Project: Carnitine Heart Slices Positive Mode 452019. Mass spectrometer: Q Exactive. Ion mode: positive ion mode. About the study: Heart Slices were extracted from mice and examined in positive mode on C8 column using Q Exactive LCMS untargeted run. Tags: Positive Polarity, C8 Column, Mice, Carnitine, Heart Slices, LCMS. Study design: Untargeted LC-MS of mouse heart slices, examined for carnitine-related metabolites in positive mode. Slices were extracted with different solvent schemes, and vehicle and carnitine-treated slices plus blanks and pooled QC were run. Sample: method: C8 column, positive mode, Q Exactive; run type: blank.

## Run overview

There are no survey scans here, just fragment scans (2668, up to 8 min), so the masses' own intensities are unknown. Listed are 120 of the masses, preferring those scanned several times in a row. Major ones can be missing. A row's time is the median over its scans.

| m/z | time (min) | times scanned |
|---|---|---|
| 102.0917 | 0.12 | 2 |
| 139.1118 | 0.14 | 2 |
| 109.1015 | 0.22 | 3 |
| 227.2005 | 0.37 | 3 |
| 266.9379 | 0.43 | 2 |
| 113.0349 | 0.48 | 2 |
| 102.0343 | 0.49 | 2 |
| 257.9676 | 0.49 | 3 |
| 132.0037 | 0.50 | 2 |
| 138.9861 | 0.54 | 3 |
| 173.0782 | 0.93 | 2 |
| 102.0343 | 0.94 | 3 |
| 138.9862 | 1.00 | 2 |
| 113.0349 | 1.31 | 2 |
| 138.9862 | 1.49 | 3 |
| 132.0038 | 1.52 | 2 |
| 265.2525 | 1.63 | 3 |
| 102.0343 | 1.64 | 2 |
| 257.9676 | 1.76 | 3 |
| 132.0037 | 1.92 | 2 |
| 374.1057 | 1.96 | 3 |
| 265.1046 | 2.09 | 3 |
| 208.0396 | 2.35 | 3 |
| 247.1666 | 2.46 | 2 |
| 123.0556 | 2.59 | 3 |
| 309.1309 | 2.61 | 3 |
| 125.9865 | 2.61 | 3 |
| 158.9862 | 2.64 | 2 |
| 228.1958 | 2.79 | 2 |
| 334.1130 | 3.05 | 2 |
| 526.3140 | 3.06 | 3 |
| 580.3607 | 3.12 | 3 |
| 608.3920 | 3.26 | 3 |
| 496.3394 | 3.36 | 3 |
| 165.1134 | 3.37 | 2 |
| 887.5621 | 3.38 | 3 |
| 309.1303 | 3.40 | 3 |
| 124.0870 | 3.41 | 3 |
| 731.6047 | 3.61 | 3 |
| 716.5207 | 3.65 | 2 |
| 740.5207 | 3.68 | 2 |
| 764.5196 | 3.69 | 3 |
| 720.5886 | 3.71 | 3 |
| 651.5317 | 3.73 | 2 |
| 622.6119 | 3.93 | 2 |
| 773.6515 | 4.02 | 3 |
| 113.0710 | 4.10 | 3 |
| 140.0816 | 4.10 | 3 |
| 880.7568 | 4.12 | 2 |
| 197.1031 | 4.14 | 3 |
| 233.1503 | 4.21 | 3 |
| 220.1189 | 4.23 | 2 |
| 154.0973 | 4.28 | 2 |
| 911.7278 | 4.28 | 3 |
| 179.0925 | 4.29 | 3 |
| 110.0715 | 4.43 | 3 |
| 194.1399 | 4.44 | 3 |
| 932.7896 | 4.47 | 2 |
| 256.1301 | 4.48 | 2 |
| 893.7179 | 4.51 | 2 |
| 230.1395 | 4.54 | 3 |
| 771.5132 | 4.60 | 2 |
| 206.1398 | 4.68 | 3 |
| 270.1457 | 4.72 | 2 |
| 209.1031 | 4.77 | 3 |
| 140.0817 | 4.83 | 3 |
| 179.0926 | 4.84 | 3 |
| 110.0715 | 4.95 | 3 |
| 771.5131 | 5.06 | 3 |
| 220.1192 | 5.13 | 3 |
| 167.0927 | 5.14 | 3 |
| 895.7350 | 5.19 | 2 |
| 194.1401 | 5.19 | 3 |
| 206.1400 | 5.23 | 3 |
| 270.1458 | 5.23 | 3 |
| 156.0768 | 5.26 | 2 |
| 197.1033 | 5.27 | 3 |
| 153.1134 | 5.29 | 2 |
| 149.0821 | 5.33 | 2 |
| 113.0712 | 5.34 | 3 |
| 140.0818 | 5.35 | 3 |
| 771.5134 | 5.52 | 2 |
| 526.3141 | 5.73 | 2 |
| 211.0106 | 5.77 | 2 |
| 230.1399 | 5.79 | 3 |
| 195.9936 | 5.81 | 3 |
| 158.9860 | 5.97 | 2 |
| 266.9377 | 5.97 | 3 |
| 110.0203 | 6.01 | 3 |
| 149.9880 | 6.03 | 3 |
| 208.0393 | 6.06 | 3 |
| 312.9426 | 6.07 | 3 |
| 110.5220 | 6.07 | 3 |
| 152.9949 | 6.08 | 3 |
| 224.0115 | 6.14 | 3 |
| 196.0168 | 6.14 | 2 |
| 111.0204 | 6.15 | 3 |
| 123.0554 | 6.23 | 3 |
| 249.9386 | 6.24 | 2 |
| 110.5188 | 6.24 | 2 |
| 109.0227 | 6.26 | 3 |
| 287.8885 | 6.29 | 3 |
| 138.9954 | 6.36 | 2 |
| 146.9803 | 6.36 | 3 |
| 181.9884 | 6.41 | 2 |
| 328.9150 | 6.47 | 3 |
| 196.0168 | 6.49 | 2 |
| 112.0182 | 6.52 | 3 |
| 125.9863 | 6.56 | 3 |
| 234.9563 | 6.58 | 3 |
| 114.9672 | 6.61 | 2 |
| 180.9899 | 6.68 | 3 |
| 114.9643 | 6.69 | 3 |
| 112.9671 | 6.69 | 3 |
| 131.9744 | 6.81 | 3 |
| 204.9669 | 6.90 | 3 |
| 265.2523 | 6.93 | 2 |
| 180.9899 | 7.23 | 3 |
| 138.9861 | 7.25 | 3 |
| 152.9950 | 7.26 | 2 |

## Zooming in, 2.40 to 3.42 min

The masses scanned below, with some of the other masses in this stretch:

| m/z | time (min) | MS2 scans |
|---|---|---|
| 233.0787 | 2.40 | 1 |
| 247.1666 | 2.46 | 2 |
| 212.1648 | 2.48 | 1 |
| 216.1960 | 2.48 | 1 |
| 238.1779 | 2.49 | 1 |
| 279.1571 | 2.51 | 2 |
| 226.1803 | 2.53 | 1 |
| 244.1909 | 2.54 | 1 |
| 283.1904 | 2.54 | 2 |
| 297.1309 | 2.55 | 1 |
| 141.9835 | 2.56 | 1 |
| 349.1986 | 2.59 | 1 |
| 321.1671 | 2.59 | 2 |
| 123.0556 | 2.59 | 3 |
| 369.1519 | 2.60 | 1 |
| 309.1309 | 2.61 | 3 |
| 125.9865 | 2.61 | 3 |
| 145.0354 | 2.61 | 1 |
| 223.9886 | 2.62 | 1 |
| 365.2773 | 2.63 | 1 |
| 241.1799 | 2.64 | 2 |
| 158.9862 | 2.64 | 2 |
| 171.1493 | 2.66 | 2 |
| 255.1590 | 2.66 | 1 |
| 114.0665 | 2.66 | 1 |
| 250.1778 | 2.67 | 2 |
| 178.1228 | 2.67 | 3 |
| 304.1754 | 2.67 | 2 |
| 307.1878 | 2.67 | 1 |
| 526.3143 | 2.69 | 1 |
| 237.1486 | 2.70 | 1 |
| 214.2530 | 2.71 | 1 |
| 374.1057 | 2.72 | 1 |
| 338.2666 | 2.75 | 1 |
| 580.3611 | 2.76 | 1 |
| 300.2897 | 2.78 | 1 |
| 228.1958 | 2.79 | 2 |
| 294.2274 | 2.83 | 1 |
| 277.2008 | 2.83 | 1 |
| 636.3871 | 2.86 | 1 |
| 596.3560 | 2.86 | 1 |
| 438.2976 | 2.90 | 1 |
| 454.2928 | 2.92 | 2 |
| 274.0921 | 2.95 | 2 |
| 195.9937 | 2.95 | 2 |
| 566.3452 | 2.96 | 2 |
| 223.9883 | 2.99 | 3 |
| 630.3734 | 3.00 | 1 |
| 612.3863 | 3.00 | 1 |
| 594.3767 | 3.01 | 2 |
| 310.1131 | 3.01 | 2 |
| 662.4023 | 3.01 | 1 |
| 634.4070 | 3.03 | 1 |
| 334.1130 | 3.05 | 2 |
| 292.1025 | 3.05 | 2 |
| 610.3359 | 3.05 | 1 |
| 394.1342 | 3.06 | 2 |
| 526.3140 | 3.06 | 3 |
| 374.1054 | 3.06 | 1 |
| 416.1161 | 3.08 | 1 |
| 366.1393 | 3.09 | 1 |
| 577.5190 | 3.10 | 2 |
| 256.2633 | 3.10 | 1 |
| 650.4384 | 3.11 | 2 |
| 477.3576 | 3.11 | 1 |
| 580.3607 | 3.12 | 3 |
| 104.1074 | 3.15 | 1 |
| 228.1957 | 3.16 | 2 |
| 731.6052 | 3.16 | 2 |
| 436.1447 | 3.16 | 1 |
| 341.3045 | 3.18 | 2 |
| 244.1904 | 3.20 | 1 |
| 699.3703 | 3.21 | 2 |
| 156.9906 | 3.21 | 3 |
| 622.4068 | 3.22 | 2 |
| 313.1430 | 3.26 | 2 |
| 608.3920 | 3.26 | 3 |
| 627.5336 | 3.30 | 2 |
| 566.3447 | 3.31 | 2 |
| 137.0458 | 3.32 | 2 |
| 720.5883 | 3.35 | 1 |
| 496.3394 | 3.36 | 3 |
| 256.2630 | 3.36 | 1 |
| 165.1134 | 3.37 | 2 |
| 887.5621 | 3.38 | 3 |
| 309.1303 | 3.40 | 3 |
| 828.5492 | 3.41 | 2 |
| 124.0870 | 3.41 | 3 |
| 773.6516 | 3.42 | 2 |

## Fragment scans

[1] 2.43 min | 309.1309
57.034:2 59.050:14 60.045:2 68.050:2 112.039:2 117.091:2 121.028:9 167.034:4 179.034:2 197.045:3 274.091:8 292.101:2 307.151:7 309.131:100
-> Ion formula probably C14H22NaO6+. This spectrum alone may not be enough to confirm it.
Annotated peaks:
- 57.034: C3H5O+
- 59.050: C3H7O+
- 117.091: C6H13O2+
- 121.028: C7H5O2+
- 167.034: C8H7O4+
- 197.045: C9H9O5+
- 309.131: precursor

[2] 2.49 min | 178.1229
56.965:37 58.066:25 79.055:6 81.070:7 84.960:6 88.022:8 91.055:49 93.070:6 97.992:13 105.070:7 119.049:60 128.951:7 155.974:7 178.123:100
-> C11H16NO+; most likely C11H15NO as [M+H]+. No structure assigned.
Annotated peaks:
- 58.066: C3H8N+
- 79.055: C6H7+ loss of C5H9NO
- 81.070: C6H9+ loss of C5H7NO
- 91.055: C7H7+ loss of C4H9NO
- 93.070: C7H9+ loss of C4H7NO
- 105.070: C8H9+ loss of C3H7NO
- 119.049: C8H7O+ loss of C3H9N
- 178.123: precursor

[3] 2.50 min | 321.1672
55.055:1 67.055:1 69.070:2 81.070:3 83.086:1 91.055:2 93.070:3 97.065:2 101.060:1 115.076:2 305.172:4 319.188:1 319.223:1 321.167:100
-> Ion formula probably C16H26NaO5+.
Annotated peaks:
- 55.055: C4H7+
- 67.055: C5H7+
- 69.070: C5H9+
- 81.070: C6H9+
- 83.086: C6H11+
- 91.055: C7H7+
- 93.070: C7H9+
- 97.065: C6H9O+
- 101.060: C5H9O2+
- 115.076: C6H11O2+
- 321.167: precursor

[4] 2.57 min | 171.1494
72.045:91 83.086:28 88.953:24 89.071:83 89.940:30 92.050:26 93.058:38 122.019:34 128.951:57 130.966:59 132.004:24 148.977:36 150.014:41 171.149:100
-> Tentatively 3-Cyclohexyl-1,1-dimethylurea, CN(C)C(=O)NC1CCCCC1 or a related isomer (C9H18N2O, [M+H]+).

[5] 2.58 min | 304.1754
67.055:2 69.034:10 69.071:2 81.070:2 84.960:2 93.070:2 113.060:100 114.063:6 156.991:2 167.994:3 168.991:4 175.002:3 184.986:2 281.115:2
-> [M+NH4]+ of C14H22O6, probably C=C(C)C(=O)OCCOCCOCCOC(=O)C(=C)C. Class: Carboxylic acids and derivatives.
Annotated peaks:
- 69.034: C4H5O+
- 113.060: C6H9O2+
Structure candidates for C14H22O6 [M+NH4]+, most likely first:
- C=C(C)C(=O)OCCOCCOCCOC(=O)C(=C)C 72%
- not listed 28%

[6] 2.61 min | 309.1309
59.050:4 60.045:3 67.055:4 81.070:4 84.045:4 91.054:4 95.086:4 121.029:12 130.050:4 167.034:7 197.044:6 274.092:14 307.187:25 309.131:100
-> Comes out with scan 5, and together they fit one molecule, C14H22O6, as [M+NH4]+ there and [M+Na]+ here. The ion is then C14H22NaO6+.

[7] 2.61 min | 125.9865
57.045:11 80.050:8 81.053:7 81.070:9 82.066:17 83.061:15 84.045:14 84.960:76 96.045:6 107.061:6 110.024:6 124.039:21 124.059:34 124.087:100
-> Unassigned.

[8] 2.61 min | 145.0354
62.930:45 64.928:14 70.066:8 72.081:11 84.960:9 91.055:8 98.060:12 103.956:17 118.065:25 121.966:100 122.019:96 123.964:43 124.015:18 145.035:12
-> Unassigned.

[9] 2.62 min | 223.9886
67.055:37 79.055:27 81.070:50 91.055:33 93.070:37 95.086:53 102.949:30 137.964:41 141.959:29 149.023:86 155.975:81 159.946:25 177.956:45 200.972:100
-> Likely iron adduct ion: FeC8H7N3Na+. A better scan would help confirm this.

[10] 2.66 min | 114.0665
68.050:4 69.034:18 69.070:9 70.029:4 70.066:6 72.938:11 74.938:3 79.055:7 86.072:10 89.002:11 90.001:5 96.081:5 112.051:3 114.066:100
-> C4H8N3O+; most likely C4H7N3O as [M+H]+. No structure assigned.

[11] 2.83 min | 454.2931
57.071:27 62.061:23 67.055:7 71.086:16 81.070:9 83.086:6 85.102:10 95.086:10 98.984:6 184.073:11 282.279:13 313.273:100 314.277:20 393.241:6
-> The ion is C21H45NO7P+.
Annotated peaks:
- 57.071: C4H9+
- 62.061: C2H8NO+
- 67.055: C5H7+
- 71.086: C5H11+
- 81.070: C6H9+
- 83.086: C6H11+
- 85.102: C6H13+
- 95.086: C7H11+
- 98.984: H4O4P+
- 184.073: C5H15NO4P+
- 282.279: C18H36NO+
- 313.273: C19H37O3+
- 393.241: C19H38O6P+ loss of C2H7NO

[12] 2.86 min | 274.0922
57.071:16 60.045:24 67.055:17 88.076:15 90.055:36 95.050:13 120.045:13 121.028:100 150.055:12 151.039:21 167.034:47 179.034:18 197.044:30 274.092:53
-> The ion is C11H16NO7+.
Annotated peaks:
- 57.071: C4H9+
- 60.045: C2H6NO+
- 67.055: C5H7+
- 88.076: C4H10NO+
- 90.055: C3H8NO2+
- 95.050: C6H7O+
- 120.045: C7H6NO+
- 121.028: C7H5O2+
- 150.055: C8H8NO2+
- 151.039: C8H7O3+
- 167.034: C8H7O4+
- 179.034: C9H7O4+
- 197.044: C9H9O5+ loss of C2H7NO2
- 274.092: precursor

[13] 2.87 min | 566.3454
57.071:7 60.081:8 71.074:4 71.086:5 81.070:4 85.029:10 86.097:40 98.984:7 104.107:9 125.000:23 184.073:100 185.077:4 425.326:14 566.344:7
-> The ion is C27H53NO9P+. Class: Glycerophospholipids.
Annotated peaks:
- 57.071: C4H9+
- 60.081: C3H10N+
- 71.086: C5H11+
- 85.029: C4H5O2+
- 86.097: C5H12N+
- 98.984: H4O4P+
- 104.107: C5H14NO+
- 125.000: C2H6O4P+
- 184.073: C5H15NO4P+
- 425.326: C25H45O5+
- 566.344: precursor

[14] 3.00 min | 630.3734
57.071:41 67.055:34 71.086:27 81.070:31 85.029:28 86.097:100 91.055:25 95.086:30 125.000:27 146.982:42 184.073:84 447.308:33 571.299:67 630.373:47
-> Ion formula probably C30H58NNaO9P+.
Annotated peaks:
- 57.071: C4H9+
- 67.055: C5H7+
- 71.086: C5H11+
- 81.070: C6H9+
- 85.029: C4H5O2+
- 86.097: C5H12N+
- 91.055: C7H7+
- 95.086: C7H11+
- 146.982: C2H5NaO4P+
- 447.308: C25H44NaO5+
- 571.299: C27H49NaO9P+ loss of C3H9N
- 630.373: precursor

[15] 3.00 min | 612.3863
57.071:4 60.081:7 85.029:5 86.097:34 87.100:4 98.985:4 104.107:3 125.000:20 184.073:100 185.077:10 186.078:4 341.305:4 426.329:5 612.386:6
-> C29H59NO10P+; most likely C29H58NO10P as [M+H]+. No structure assigned.
Annotated peaks:
- 57.071: C4H9+
- 60.081: C3H10N+
- 85.029: C4H5O2+
- 86.097: C5H12N+
- 125.000: C2H6O4P+
- 184.073: C5H15NO4P+
- 341.305: C21H41O3+
- 612.386: precursor

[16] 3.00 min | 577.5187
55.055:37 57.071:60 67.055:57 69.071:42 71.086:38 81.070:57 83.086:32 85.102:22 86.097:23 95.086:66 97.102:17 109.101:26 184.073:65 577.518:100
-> Fragments with one fitting formula: 109.101 C8H13+, 97.102 C7H13+, 95.086 C7H11+, 86.097 C5H12N+, 85.102 C6H13+, 83.086 C6H11+, 81.070 C6H9+, 71.086 C5H11+, 69.071 C5H9+, 67.055 C5H7+, 57.071 C4H9+, 55.055 C4H7+.

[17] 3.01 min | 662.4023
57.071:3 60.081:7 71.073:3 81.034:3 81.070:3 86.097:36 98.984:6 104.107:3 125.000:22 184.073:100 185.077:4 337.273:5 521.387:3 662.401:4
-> Ion formula probably C33H61NO10P+.
Annotated peaks:
- 60.081: C3H10N+
- 86.097: C5H12N+
- 98.984: H4O4P+
- 125.000: C2H6O4P+
- 184.073: C5H15NO4P+
- 337.273: C21H37O3+
- 662.401: precursor

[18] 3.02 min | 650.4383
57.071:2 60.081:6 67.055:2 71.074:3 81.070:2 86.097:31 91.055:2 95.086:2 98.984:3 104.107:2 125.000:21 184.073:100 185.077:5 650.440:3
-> Probably PC 25:1;O, C33H65NO9P, as [M]+.
Annotated peaks:
- 60.081: C3H10N+
- 86.097: C5H12N+
- 125.000: C2H6O4P+
- 184.073: C5H15NO4P+
- 650.440: precursor

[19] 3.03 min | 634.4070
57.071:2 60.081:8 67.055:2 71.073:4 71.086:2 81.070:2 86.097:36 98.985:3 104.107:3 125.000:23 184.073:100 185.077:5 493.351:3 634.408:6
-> A weak lead: PC 24:2;O, C32H60NO9P, [M+H]+.
Annotated peaks:
- 60.081: C3H10N+
- 86.097: C5H12N+
- 125.000: C2H6O4P+
- 184.073: C5H15NO4P+
- 634.408: precursor

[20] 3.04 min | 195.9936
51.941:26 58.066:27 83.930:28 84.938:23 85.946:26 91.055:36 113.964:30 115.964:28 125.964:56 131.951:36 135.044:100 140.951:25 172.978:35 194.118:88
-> Likely inorganic or metal-containing ion.

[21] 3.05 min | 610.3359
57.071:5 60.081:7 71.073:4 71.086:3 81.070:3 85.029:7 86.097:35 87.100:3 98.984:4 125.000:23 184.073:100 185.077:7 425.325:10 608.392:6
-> A weak lead: PS 22:1;O, C28H52NO11P, [M+H]+.
Annotated peaks:
- 57.071: C4H9+
- 60.081: C3H10N+
- 85.029: C4H5O2+
- 86.097: C5H12N+
- 125.000: C2H6O4P+
- 184.073: C5H15NO4P+
- 425.325: C25H45O5+

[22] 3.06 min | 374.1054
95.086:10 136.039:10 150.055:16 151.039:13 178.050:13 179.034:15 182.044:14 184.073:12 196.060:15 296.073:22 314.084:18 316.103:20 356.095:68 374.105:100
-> C13H21NNaO10+; most likely C13H21NO10 as [M+Na]+. No structure assigned. This ion alone may not settle the call.
Annotated peaks:
- 95.086: C7H11+
- 136.039: C7H6NO2+
- 150.055: C8H8NO2+
- 151.039: C8H7O3+
- 178.050: C9H8NO3+
- 179.034: C9H7O4+
- 182.044: C8H8NO4+
- 196.060: C9H10NO4+
- 296.073: C11H15NNaO7+ loss of C2H6O3
- 314.084: C11H17NNaO8+ loss of C2H4O2
- 356.095: C13H19NNaO9+ loss of H2O
- 374.105: precursor

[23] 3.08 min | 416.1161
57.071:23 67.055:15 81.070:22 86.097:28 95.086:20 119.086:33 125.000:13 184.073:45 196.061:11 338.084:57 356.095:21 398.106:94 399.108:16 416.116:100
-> Formula candidates: C15H23NNaO11+ 0.57; C21H22NO6S+ 0.39. Top candidate: [M+Na]+ of C15H23NO11. If C15H23NNaO11+: fragments: 398.106 C15H21NNaO10+, 356.095 C13H19NNaO9+, 196.061 C9H10NO4+, 119.086 C9H11+, 95.086 C7H11+, 86.097 C5H12N+, 81.070 C6H9+, 67.055 C5H7+, 57.071 C4H9+. Losses from the precursor: H2O to 398.106.

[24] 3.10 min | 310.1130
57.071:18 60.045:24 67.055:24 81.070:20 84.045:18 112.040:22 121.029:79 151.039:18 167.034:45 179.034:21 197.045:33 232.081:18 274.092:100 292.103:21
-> [M+H]+ of C11H19NO9; best candidate, uncertain: N-acetylneuraminate, CC(=O)NC1C(O)CC(O)(C(=O)O)OC1C(O)C(O)CO. Class: Organooxygen compounds.
Annotated peaks:
- 57.071: C4H9+
- 60.045: C2H6NO+
- 67.055: C5H7+
- 81.070: C6H9+
- 84.045: C4H6NO+
- 112.040: C5H6NO2+
- 121.029: C7H5O2+
- 151.039: C8H7O3+
- 167.034: C8H7O4+
- 179.034: C9H7O4+
- 197.045: C9H9O5+
- 232.081: C9H14NO6+ loss of C2H6O3
- 274.092: C11H16NO7+ loss of 2 H2O
- 292.103: C11H18NO8+ loss of H2O
Structure candidates for C11H19NO9 [M+H]+, most likely first:
- N-acetylneuraminate, CC(=O)NC1C(O)CC(O)(C(=O)O)OC1C(O)C(O)CO 53%
- Aceneuramic acid, CC(=O)NC(C(O)CC(=O)C(=O)O)C(O)C(O)C(O)CO 6%
- CC(=O)NC1C(O)CC(O)(C(=O)O)OC(CO)C(O)C1O 5%
- not listed 36%

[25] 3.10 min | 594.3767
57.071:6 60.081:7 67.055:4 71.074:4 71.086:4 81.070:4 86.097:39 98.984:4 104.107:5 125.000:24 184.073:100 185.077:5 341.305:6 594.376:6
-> Elutes with scan 15, and together they fit one molecule, C29H58NO10P, as [M+H]+ there and [M+H-H2O]+ here. Without that clue: Probably PC 21:1;O, C29H57NO9P, as [M]+.
Annotated peaks:
- 57.071: C4H9+
- 60.081: C3H10N+
- 67.055: C5H7+
- 71.086: C5H11+
- 81.070: C6H9+
- 86.097: C5H12N+
- 98.984: H4O4P+
- 104.107: C5H14NO+
- 125.000: C2H6O4P+
- 184.073: C5H15NO4P+
- 341.305: C21H41O3+
- 594.376: precursor

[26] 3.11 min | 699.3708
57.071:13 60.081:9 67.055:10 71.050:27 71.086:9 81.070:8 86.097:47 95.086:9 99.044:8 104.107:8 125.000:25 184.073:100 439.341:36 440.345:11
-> Fragments with one fitting formula: 104.107 C5H14NO+, 99.044 C5H7O2+, 95.086 C7H11+, 86.097 C5H12N+, 81.070 C6H9+, 71.086 C5H11+, 71.050 C4H7O+, 67.055 C5H7+, 60.081 C3H10N+, 57.071 C4H9+.

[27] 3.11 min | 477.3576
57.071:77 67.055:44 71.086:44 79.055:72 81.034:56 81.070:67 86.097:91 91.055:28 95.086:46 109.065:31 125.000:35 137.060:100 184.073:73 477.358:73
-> Fragments with one fitting formula: 109.065 C7H9O+, 95.086 C7H11+, 91.055 C7H7+, 86.097 C5H12N+, 81.070 C6H9+, 81.034 C5H5O+, 79.055 C6H7+, 71.086 C5H11+, 67.055 C5H7+, 57.071 C4H9+. Commonly read as 91.055 (benzyl or tropylium), though other structures fit.

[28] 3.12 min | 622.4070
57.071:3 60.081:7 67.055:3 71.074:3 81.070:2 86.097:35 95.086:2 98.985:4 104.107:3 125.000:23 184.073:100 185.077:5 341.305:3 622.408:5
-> Probably PC 23:1;O, C31H60NO9P, as [M+H]+.
Annotated peaks:
- 60.081: C3H10N+
- 86.097: C5H12N+
- 125.000: C2H6O4P+
- 184.073: C5H15NO4P+
- 622.408: precursor

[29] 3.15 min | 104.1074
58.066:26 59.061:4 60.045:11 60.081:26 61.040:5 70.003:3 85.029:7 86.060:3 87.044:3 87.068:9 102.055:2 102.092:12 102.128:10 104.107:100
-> Ion formula probably C5H14NO+. May be an in-source fragment.
Annotated peaks:
- 58.066: C3H8N+ loss of C2H6O
- 60.045: C2H6NO+ loss of C3H8
- 60.081: C3H10N+ loss of C2H4O
- 104.107: precursor

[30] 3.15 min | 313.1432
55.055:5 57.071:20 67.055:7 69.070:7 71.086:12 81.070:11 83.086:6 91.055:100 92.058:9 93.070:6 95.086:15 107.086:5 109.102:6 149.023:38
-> Likely Benzyl butyl phthalate, CCCCOC(=O)c1ccccc1C(=O)OCc1ccccc1 or a close isomer (C19H20O4, [M+H]+). Class: Benzene and substituted derivatives.
Annotated peaks:
- 55.055: C4H7+
- 57.071: C4H9+
- 67.055: C5H7+
- 69.070: C5H9+
- 71.086: C5H11+
- 81.070: C6H9+
- 83.086: C6H11+
- 91.055: C7H7+
- 93.070: C7H9+
- 95.086: C7H11+
- 107.086: C8H11+
- 109.102: C8H13+
- 149.023: C8H5O3+

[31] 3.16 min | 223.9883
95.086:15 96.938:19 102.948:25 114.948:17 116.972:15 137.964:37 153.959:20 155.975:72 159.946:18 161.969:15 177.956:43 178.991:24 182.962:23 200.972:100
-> Likely inorganic or metal-containing ion.

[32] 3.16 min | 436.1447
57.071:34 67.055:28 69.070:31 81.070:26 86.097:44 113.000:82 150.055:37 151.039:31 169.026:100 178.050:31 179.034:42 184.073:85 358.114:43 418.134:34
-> Losses from the precursor: H2O to 418.134. Fragments with one fitting formula: 86.097 C5H12N+, 81.070 C6H9+, 69.070 C5H9+, 67.055 C5H7+, 57.071 C4H9+.

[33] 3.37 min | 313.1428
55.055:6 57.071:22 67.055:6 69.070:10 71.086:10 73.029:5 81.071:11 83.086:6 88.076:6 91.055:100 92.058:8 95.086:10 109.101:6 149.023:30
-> Likely Benzyl butyl phthalate, CCCCOC(=O)c1ccccc1C(=O)OCc1ccccc1 or a close isomer (C19H20O4, [M+H]+). Class: Benzene and substituted derivatives.
Annotated peaks:
- 55.055: C4H7+
- 57.071: C4H9+
- 67.055: C5H7+
- 69.070: C5H9+
- 71.086: C5H11+
- 73.029: C3H5O2+
- 81.071: C6H9+
- 83.086: C6H11+
- 91.055: C7H7+
- 95.086: C7H11+
- 109.101: C8H13+
- 149.023: C8H5O3+

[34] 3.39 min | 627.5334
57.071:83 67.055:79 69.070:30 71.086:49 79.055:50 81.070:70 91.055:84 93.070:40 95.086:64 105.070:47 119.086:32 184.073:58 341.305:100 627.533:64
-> Fragments with one fitting formula: 119.086 C9H11+, 105.070 C8H9+, 95.086 C7H11+, 93.070 C7H9+, 91.055 C7H7+, 81.070 C6H9+, 79.055 C6H7+, 71.086 C5H11+, 69.070 C5H9+, 67.055 C5H7+, 57.071 C4H9+. Commonly read as 91.055 (benzyl or tropylium), though other structures fit.

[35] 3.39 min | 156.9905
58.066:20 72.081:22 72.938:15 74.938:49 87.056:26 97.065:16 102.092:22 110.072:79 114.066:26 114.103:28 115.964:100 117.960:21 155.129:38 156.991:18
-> Likely inorganic or metal-containing ion. A better scan would help confirm this.

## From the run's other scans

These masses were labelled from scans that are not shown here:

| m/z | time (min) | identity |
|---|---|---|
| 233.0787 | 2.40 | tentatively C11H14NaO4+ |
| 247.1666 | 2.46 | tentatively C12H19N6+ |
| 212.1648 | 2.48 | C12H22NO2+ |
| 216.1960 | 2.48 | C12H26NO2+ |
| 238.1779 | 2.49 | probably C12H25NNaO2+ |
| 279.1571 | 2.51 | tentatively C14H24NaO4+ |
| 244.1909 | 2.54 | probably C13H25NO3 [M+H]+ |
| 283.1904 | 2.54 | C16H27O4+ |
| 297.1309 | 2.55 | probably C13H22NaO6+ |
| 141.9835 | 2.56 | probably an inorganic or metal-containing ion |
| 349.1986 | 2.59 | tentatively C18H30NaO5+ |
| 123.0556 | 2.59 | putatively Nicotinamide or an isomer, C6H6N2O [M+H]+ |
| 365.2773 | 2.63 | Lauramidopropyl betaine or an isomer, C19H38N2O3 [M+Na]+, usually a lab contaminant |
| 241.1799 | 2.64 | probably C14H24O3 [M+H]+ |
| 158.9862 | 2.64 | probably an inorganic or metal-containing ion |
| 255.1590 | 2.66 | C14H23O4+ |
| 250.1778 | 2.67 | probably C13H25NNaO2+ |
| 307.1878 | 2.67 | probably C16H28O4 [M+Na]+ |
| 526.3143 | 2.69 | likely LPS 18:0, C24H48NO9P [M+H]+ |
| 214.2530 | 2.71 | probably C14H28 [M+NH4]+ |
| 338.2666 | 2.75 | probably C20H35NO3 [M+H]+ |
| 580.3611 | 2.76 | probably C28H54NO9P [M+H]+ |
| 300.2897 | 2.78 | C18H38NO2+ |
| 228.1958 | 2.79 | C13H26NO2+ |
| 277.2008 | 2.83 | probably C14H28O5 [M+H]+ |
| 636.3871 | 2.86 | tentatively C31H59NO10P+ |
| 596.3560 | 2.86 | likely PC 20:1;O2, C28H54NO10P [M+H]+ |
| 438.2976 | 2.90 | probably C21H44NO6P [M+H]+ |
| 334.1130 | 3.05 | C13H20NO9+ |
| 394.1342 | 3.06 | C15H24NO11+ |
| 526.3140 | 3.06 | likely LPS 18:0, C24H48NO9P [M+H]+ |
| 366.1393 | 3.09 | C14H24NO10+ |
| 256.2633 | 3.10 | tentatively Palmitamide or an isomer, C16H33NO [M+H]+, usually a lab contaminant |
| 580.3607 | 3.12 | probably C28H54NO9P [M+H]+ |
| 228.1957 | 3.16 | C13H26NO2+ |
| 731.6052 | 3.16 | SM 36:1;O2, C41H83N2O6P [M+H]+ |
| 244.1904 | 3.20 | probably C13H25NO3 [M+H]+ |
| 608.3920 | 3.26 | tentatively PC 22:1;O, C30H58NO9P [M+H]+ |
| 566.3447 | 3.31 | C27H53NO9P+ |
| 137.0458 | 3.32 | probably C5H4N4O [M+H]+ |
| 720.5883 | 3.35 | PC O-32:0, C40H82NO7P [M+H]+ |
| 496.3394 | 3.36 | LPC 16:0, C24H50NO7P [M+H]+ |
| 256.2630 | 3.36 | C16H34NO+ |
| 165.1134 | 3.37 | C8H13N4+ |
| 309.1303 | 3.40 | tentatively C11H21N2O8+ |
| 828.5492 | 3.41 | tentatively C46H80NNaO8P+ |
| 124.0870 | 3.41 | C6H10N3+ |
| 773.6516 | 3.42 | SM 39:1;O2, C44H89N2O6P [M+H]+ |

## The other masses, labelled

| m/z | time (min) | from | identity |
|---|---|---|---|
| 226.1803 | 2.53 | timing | probably [M+H-H2O]+ of the molecule that gives 244.1909 (C13H25NO3) |
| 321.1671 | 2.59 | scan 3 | tentatively C16H26NaO5+ |
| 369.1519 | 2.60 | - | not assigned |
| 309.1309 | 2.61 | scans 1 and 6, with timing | probably [M+Na]+ of the molecule that gives 304.1754 (likely C=C(C)C(=O)OCCOCCOCCOC(=O)C(=C)C), usually a lab contaminant |
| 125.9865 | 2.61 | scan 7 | not assigned |
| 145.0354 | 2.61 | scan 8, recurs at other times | not assigned (perhaps background, or a peak's tail) |
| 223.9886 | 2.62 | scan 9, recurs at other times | probably an iron adduct ion (perhaps background, or a peak's tail) |
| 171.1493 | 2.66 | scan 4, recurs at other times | tentatively 3-Cyclohexyl-1,1-dimethylurea or an isomer, C9H18N2O [M+H]+ (perhaps background, or a peak's tail) |
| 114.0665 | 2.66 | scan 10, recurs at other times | probably C4H7N3O [M+H]+ (perhaps background, or a peak's tail) |
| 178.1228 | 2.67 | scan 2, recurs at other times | probably C11H15NO [M+H]+ (perhaps background, or a peak's tail) |
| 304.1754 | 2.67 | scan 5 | likely C=C(C)C(=O)OCCOCCOCCOC(=O)C(=C)C, C14H22O6 [M+NH4]+, usually a lab contaminant |
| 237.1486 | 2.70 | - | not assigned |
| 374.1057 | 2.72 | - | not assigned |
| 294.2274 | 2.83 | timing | probably [M+NH4]+ of the molecule that gives 277.2008 (C14H28O5) |
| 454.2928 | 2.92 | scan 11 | C21H45NO7P+ |
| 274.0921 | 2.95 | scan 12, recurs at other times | C11H16NO7+ (perhaps background, or a peak's tail) |
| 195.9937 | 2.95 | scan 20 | probably an inorganic or metal-containing ion |
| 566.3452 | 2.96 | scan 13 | C27H53NO9P+ |
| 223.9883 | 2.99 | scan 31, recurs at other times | probably an inorganic or metal-containing ion (perhaps background, or a peak's tail) |
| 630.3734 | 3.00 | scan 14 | tentatively C30H58NNaO9P+ |
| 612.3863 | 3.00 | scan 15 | probably C29H58NO10P [M+H]+ |
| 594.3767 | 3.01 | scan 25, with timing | likely PC 21:1;O, C29H57NO9P [M]+, though it may just be [M+H-H2O]+ of the molecule that gives 612.3863 (C29H58NO10P) |
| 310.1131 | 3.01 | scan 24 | tentatively N-acetylneuraminate, C11H19NO9 [M+H]+ |
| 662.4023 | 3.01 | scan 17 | tentatively C33H61NO10P+ |
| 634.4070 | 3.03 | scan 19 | tentatively PC 24:2;O, C32H60NO9P [M+H]+ |
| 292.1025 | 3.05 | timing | probably [M+H-H2O]+ of the molecule that gives 310.1131 (tentatively N-acetylneuraminate) |
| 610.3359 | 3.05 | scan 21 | tentatively PS 22:1;O, C28H52NO11P [M+H]+ |
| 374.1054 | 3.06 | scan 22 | probably C13H21NO10 [M+Na]+ |
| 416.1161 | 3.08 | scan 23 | not assigned |
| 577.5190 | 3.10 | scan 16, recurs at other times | not assigned (perhaps background, or a peak's tail) |
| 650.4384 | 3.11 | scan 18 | likely PC 25:1;O, C33H65NO9P [M]+ |
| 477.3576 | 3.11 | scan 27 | not assigned |
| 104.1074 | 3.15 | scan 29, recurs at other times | tentatively C5H14NO+ (perhaps background, or a peak's tail) |
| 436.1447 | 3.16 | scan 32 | not assigned |
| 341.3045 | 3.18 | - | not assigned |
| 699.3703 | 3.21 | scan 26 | not assigned |
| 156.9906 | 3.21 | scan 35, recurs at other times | probably an inorganic or metal-containing ion (perhaps background, or a peak's tail) |
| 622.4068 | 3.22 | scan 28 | likely PC 23:1;O, C31H60NO9P [M+H]+ |
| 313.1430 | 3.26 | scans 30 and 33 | likely Benzyl butyl phthalate or an isomer, C19H20O4 [M+H]+, usually a lab contaminant |
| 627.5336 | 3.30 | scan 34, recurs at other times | not assigned (perhaps background, or a peak's tail) |
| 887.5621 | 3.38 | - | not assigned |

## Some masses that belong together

- At 2.54 min, 2 masses probably come from one molecule, C13H25NO3: 244.1909 [M+H]+ and 226.1803 [M+H-H2O]+.
- At 2.67 min, 2 masses probably come from one molecule, likely C=C(C)C(=O)OCCOCCOCCOC(=O)C(=C)C (C14H22O6), usually a lab contaminant: 304.1754 [M+NH4]+ and 309.1309 [M+Na]+.
- At 2.83 min, 2 masses probably come from one molecule, C14H28O5: 277.2008 [M+H]+ and 294.2274 [M+NH4]+.
- At 3.01 min, 2 masses probably come from one molecule, tentatively N-acetylneuraminate (C11H19NO9): 310.1131 [M+H]+ and 292.1025 [M+H-H2O]+.